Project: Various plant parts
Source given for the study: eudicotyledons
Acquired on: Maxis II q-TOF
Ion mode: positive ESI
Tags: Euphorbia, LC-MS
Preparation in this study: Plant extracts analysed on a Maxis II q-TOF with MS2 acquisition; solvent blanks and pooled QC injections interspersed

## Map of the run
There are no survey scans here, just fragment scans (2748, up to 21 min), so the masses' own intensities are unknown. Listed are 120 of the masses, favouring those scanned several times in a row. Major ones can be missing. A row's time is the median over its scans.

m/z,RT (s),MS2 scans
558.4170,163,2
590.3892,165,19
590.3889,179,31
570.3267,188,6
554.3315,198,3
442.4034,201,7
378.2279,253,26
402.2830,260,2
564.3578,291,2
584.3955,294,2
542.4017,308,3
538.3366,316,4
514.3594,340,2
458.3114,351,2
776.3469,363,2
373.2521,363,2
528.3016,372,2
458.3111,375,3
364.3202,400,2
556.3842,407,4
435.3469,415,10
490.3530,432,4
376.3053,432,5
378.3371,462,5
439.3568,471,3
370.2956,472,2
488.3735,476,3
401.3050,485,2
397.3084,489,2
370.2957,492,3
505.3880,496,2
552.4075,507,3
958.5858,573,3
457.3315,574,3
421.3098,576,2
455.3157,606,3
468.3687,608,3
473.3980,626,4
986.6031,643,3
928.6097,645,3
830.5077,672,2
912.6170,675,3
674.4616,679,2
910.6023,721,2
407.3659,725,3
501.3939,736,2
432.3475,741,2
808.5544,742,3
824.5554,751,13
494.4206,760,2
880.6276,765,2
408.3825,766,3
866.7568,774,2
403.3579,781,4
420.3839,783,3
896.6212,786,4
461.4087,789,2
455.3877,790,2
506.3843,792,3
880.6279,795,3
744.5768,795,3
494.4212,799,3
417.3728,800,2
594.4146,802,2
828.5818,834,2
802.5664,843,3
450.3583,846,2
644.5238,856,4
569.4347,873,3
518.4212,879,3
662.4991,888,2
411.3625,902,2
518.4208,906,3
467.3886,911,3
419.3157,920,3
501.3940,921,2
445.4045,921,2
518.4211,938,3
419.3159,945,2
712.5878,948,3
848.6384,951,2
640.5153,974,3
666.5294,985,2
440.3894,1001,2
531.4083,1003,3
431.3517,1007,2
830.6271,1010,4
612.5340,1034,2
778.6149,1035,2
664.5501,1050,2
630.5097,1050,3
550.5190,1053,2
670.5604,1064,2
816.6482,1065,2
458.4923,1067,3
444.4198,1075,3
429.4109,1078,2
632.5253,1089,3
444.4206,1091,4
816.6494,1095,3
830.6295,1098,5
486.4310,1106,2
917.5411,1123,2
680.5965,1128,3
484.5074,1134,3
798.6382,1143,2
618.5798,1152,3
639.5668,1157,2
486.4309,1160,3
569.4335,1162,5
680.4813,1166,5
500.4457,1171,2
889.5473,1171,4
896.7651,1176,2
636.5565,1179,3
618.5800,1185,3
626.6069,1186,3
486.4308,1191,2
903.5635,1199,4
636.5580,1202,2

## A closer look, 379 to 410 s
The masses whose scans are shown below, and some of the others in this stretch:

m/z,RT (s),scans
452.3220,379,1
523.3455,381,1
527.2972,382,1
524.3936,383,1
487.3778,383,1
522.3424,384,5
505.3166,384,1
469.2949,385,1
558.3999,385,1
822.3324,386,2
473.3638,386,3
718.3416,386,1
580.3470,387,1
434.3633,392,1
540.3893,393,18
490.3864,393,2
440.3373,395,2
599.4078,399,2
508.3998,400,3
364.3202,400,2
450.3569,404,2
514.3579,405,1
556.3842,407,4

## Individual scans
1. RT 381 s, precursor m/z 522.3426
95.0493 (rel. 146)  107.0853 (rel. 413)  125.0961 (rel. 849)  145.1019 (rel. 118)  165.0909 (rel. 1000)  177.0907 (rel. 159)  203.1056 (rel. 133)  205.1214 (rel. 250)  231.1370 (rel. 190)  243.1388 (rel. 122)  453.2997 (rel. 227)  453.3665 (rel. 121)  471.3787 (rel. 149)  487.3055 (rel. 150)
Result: Likely formula C29H44O7 ([M+NH4]+, ion C29H48NO7+).
Fragment ions:
95.0493 = C6H7O+
107.0853 = C8H11+
125.0961 = C8H13O+
145.1019 = C11H13+
165.0909 = C10H13O2+
177.0907 = C11H13O2+
205.1214 = C13H17O2+
231.1370 = C15H19O2+
243.1388 = C16H19O2+
487.3055 = C29H43O6+ loss of H2O + NH3

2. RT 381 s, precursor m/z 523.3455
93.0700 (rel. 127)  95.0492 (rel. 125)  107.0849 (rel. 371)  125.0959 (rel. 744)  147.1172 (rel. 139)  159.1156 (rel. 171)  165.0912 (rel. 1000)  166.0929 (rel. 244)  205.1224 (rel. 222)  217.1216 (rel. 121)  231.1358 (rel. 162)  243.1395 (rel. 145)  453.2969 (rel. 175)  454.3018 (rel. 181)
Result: Likely formula C29H44O7 ([M+NH4]+, ion C29H48NO7+). The selected precursor is its M+1 isotope peak.

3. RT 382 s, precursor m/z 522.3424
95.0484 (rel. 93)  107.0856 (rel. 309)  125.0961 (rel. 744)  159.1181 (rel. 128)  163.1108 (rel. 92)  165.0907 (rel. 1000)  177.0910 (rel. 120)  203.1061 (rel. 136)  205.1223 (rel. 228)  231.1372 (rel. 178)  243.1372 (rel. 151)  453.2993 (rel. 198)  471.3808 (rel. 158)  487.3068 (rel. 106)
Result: Likely formula C29H44O7 ([M+NH4]+, ion C29H48NO7+).
Fragment ions:
95.0484 = C6H7O+
107.0856 = C8H11+
125.0961 = C8H13O+
163.1108 = C11H15O+
165.0907 = C10H13O2+
177.0910 = C11H13O2+
203.1061 = C13H15O2+
205.1223 = C13H17O2+
231.1372 = C15H19O2+
243.1372 = C16H19O2+
487.3068 = C29H43O6+ loss of H2O + NH3

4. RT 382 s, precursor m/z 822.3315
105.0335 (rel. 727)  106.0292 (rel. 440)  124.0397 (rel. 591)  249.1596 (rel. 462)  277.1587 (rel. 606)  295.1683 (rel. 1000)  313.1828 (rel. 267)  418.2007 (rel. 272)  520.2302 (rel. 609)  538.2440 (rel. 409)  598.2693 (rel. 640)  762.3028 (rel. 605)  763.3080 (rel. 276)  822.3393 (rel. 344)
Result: Likely formula C43H51NO15 ([M+H]+, ion C43H52NO15+).
Fragment ions:
105.0335 = C7H5O+
106.0292 = C6H4NO+
124.0397 = C6H6NO2+
277.1587 = C20H21O+
295.1683 = C20H23O2+
313.1828 = C23H23N+•
418.2007 = C26H28NO4+
520.2302 = C27H36O10+•
538.2440 = C30H36NO8+
822.3393 = C43H52NO15+ precursor

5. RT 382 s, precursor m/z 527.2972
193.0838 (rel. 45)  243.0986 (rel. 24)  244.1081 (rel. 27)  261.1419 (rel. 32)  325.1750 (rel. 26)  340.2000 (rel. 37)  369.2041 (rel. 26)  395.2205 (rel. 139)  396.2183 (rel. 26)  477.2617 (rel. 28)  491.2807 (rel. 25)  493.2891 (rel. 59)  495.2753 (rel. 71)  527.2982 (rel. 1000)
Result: Composition C29H44NaO7+; not identified further. Another ion of the same compound would help confirm this.

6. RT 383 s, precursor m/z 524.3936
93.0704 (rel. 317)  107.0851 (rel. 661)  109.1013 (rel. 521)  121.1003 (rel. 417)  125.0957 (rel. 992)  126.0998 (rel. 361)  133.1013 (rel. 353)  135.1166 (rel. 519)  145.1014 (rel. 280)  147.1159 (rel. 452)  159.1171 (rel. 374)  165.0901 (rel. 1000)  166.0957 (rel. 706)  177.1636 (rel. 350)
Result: Ion formula probably C30H54NO6+.
Fragment ions:
93.0704 = C7H9+
107.0851 = C8H11+
109.1013 = C8H13+
125.0957 = C8H13O+
145.1014 = C11H13+
165.0901 = C10H13O2+
177.1636 = C13H21+

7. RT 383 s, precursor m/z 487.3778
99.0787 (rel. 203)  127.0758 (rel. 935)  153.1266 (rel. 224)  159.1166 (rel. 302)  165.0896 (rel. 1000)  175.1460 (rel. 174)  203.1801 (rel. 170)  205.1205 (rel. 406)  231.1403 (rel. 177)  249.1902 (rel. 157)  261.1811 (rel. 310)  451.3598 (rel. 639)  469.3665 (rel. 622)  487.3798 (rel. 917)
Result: Composition C31H51O4+; not identified further.

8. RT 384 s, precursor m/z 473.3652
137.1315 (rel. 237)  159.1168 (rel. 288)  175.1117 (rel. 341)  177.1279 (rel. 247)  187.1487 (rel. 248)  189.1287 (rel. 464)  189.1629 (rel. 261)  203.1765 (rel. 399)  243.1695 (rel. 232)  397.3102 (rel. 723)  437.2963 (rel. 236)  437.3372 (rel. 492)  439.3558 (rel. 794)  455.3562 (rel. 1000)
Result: Mass differences fit H2O to 455.3562. No confident formula. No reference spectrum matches.

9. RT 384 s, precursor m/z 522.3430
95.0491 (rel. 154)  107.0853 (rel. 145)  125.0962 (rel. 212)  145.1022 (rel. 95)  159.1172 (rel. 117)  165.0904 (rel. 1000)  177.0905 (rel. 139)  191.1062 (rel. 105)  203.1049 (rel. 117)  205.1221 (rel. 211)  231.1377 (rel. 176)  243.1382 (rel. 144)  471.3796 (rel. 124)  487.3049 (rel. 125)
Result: Likely formula C29H44O7 ([M+NH4]+, ion C29H48NO7+).
Fragment ions:
95.0491 = C6H7O+
107.0853 = C8H11+
125.0962 = C8H13O+
165.0904 = C10H13O2+
177.0905 = C11H13O2+
191.1062 = C12H15O2+
205.1221 = C13H17O2+
231.1377 = C15H19O2+
243.1382 = C16H19O2+
487.3049 = C29H43O6+ loss of H2O + NH3

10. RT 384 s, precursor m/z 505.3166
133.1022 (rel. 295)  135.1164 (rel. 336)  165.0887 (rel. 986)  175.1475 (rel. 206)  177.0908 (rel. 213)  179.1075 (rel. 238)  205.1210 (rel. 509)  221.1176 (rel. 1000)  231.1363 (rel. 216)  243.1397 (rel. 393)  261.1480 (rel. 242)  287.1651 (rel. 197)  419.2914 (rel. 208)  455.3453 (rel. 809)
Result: Ion formula probably C29H45O7+.

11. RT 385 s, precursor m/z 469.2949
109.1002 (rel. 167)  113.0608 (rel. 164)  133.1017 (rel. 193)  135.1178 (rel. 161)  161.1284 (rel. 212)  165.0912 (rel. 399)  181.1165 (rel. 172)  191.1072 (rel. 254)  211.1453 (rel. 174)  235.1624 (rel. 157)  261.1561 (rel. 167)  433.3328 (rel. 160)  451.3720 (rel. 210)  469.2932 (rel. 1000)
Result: Ion formula probably C29H41O5+.

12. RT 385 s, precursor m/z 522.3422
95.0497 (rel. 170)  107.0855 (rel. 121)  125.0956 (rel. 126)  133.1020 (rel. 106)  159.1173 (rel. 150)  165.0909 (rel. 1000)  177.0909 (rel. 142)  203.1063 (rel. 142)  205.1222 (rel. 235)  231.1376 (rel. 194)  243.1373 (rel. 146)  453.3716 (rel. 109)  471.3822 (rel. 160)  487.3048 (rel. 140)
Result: Likely formula C29H44O7 ([M+NH4]+, ion C29H48NO7+).
Fragment ions:
95.0497 = C6H7O+
107.0855 = C8H11+
125.0956 = C8H13O+
165.0909 = C10H13O2+
177.0909 = C11H13O2+
203.1063 = C13H15O2+
205.1222 = C13H17O2+
231.1376 = C15H19O2+
243.1373 = C16H19O2+
487.3048 = C29H43O6+ loss of H2O + NH3

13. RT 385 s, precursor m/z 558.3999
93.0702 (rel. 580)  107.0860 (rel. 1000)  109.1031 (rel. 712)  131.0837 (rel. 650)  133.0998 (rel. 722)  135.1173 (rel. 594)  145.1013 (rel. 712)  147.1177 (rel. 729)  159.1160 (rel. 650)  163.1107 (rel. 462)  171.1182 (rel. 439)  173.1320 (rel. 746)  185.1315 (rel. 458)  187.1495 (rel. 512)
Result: Composition C30H56NO8+; not identified further. Another ion of the same compound would help confirm this.

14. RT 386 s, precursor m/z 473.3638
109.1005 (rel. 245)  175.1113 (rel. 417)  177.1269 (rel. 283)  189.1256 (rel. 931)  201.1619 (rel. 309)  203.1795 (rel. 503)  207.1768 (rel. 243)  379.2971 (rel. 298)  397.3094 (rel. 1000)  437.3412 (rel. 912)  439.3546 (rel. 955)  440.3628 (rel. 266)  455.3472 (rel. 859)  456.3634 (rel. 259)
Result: Ion formula probably C30H49O4+.

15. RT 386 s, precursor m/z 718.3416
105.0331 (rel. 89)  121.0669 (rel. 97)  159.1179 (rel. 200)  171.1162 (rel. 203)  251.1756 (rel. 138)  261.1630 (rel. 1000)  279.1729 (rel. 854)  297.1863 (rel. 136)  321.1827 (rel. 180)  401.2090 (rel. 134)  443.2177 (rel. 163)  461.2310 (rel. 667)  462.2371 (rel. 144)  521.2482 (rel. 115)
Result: Likely formula C37H48O13 ([M+NH4]+, ion C37H52NO13+). Likely class: Prenol lipids.
Fragment ions:
105.0331 = C7H5O+
171.1162 = C13H15+
261.1630 = C20H21+
461.2310 = C29H33O5+
521.2482 = C23H39NO12+•

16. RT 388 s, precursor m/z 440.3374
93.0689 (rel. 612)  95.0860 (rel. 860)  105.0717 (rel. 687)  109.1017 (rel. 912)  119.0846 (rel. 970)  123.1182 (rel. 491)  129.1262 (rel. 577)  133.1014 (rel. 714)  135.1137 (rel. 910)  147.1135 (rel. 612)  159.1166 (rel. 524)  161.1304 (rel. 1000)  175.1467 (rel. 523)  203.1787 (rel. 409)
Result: Ion formula probably C25H46NO5+.

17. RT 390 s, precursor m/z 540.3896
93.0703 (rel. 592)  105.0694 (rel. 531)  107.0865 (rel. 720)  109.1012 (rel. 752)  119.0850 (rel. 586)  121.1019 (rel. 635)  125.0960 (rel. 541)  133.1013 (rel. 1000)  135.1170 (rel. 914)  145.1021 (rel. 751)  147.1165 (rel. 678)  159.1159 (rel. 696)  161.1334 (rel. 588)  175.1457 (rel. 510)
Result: Likely formula C30H50O7 ([M+NH4]+, ion C30H54NO7+).
Fragment ions:
93.0703 = C7H9+
105.0694 = C8H9+
109.1012 = C8H13+
119.0850 = C9H11+
125.0960 = C8H13O+

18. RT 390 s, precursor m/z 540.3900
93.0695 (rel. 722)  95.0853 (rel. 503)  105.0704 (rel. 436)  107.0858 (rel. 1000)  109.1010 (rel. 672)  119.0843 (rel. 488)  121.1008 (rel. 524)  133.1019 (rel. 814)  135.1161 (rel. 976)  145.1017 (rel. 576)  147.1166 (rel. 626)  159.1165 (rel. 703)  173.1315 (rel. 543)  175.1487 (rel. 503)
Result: Likely formula C30H50O7 ([M+NH4]+, ion C30H54NO7+).
Fragment ions:
93.0695 = C7H9+
95.0853 = C7H11+
105.0704 = C8H9+
107.0858 = C8H11+
109.1010 = C8H13+
145.1017 = C11H13+
173.1315 = C13H17+

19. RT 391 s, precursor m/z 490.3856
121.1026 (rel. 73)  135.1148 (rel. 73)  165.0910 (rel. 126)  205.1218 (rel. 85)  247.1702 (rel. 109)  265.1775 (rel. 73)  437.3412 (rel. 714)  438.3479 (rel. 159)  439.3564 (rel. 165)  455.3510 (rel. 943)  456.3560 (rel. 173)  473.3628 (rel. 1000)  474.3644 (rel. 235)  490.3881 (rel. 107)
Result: Likely formula C30H48O4 ([M+NH4]+, ion C30H52NO4+).
Fragment ions:
165.0910 = C10H13O2+
205.1218 = C13H17O2+
247.1702 = C16H23O2+
437.3412 = C30H45O2+ loss of 2 H2O + NH3
438.3479 = C30H46O2+•
455.3510 = C30H47O3+ loss of H2O + NH3
473.3628 = C30H49O4+ loss of NH3
490.3881 = C30H52NO4+ precursor

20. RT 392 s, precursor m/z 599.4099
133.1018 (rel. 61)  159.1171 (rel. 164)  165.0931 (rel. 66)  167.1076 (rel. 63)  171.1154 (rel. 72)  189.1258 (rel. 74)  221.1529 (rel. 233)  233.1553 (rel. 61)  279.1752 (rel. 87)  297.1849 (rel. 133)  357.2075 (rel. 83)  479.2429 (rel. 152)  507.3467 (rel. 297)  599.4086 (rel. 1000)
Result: Ion formula probably C40H55O4+. Likely class: Prenol lipids.
Fragment ions:
167.1076 = C10H15O2+
221.1529 = C14H21O2+
279.1752 = C20H23O+
297.1849 = C20H25O2+
357.2075 = C22H29O4+
507.3467 = C33H47O4+ loss of C7H8
599.4086 = C40H55O4+ precursor

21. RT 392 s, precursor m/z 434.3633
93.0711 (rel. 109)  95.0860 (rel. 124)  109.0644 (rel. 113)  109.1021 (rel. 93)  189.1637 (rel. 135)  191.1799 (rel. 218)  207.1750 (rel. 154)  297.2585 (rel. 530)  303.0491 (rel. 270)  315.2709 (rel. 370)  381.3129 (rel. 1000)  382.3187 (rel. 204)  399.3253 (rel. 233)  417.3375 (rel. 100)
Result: Mass differences fit H2O + NH3 to 399.3253. Low-mass fragments fit 95.0860 C7H11+. No confident formula. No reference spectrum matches.

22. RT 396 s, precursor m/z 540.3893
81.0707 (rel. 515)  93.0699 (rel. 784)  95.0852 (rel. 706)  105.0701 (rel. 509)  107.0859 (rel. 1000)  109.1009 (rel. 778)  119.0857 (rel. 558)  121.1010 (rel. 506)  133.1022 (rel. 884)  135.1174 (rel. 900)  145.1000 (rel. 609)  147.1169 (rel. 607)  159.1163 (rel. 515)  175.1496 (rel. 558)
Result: Likely formula C30H50O7 ([M+NH4]+, ion C30H54NO7+).
Fragment ions:
81.0707 = C6H9+
93.0699 = C7H9+
95.0852 = C7H11+
105.0701 = C8H9+
107.0859 = C8H11+
109.1009 = C8H13+
119.0857 = C9H11+

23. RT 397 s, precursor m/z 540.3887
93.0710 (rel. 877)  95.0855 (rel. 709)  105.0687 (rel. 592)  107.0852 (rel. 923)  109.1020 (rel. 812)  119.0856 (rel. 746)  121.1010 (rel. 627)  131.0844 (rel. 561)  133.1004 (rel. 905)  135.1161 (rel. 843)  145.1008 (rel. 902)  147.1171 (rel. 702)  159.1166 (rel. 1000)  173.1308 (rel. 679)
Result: Likely formula C30H50O7 ([M+NH4]+, ion C30H54NO7+).
Fragment ions:
95.0855 = C7H11+
107.0852 = C8H11+
109.1020 = C8H13+
119.0856 = C9H11+
145.1008 = C11H13+

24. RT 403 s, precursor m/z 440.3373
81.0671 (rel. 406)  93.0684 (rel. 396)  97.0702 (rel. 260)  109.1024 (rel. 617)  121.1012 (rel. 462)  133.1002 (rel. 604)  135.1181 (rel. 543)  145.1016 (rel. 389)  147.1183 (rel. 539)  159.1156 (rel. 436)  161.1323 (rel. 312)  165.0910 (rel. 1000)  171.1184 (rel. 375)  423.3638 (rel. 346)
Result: Ion formula probably C25H46NO5+.

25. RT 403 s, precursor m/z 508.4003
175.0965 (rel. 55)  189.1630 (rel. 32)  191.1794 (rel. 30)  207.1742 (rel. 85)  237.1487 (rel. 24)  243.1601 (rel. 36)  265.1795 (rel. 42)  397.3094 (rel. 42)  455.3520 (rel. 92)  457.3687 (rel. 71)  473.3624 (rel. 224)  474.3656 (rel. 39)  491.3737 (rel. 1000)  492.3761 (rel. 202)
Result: Likely formula C30H50O5 ([M+NH4]+, ion C30H54NO5+).
Fragment ions:
175.0965 = C8H15O4+
207.1742 = C14H23O+
265.1795 = C16H25O3+
397.3094 = C27H41O2+
455.3520 = C30H47O3+ loss of 2 H2O + NH3
473.3624 = C30H49O4+ loss of H2O + NH3
491.3737 = C30H51O5+ loss of NH3

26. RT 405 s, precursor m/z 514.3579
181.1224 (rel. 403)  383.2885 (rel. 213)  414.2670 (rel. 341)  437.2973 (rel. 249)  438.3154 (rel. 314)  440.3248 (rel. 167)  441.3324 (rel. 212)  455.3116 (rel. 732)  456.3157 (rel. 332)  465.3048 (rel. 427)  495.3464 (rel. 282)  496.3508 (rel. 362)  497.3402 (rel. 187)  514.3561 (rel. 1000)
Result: No confident formula. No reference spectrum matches.

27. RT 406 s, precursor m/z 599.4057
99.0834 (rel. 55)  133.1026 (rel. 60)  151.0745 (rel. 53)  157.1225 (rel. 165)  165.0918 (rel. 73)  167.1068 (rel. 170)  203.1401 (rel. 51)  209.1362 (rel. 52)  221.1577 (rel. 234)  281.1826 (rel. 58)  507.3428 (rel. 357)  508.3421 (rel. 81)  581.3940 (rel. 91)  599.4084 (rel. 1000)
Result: Mass differences fit H2O to 581.3940, C3H9NO2 to 508.3421. Low-mass fragments fit 157.1225 C9H17O2+. No confident formula. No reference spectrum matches.

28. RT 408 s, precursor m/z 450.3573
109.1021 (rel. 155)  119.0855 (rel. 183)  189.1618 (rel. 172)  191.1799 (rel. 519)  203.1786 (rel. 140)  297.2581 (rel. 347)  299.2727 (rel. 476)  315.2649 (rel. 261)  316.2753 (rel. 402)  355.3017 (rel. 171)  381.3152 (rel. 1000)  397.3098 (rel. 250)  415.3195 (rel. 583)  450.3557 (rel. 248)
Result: Likely formula C27H44O4 ([M+NH4]+, ion C27H48NO4+).
Fragment ions:
109.1021 = C8H13+
119.0855 = C9H11+
191.1799 = C14H23+
299.2727 = C22H35+
316.2753 = C22H36O+•
397.3098 = C27H41O2+ loss of 2 H2O + NH3
415.3195 = C27H43O3+ loss of H2O + NH3
450.3557 = C27H48NO4+ precursor

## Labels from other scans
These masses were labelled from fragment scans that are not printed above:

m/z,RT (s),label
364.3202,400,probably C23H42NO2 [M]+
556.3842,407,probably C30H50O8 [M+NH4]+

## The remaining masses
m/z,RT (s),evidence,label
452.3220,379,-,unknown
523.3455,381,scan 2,perhaps an isotope peak of C29H48NO7+
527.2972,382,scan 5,probably C29H44NaO7+
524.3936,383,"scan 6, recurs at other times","tentatively C30H54NO6+ (perhaps background, or a peak's tail)"
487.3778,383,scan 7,probably C31H51O4+
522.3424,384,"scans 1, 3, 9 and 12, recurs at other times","probably C29H44O7 [M+NH4]+ (perhaps background, or a peak's tail)"
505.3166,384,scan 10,tentatively C29H45O7+
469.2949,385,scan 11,tentatively C29H41O5+
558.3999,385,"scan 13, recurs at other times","probably C30H56NO8+ (perhaps background, or a peak's tail)"
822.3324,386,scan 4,probably C43H51NO15 [M+H]+
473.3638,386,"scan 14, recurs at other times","tentatively C30H49O4+ (perhaps background, or a peak's tail)"
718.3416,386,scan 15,probably C37H48O13 [M+NH4]+
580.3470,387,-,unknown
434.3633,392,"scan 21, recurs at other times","unknown (perhaps background, or a peak's tail)"
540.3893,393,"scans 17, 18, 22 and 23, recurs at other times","probably C30H50O7 [M+NH4]+ (perhaps background, or a peak's tail)"
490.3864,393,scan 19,probably C30H48O4 [M+NH4]+
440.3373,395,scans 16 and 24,tentatively C25H46NO5+
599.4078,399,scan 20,tentatively C40H55O4+
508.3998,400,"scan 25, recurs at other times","probably C30H50O5 [M+NH4]+ (perhaps background, or a peak's tail)"
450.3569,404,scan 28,probably C27H44O4 [M+NH4]+
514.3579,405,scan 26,unknown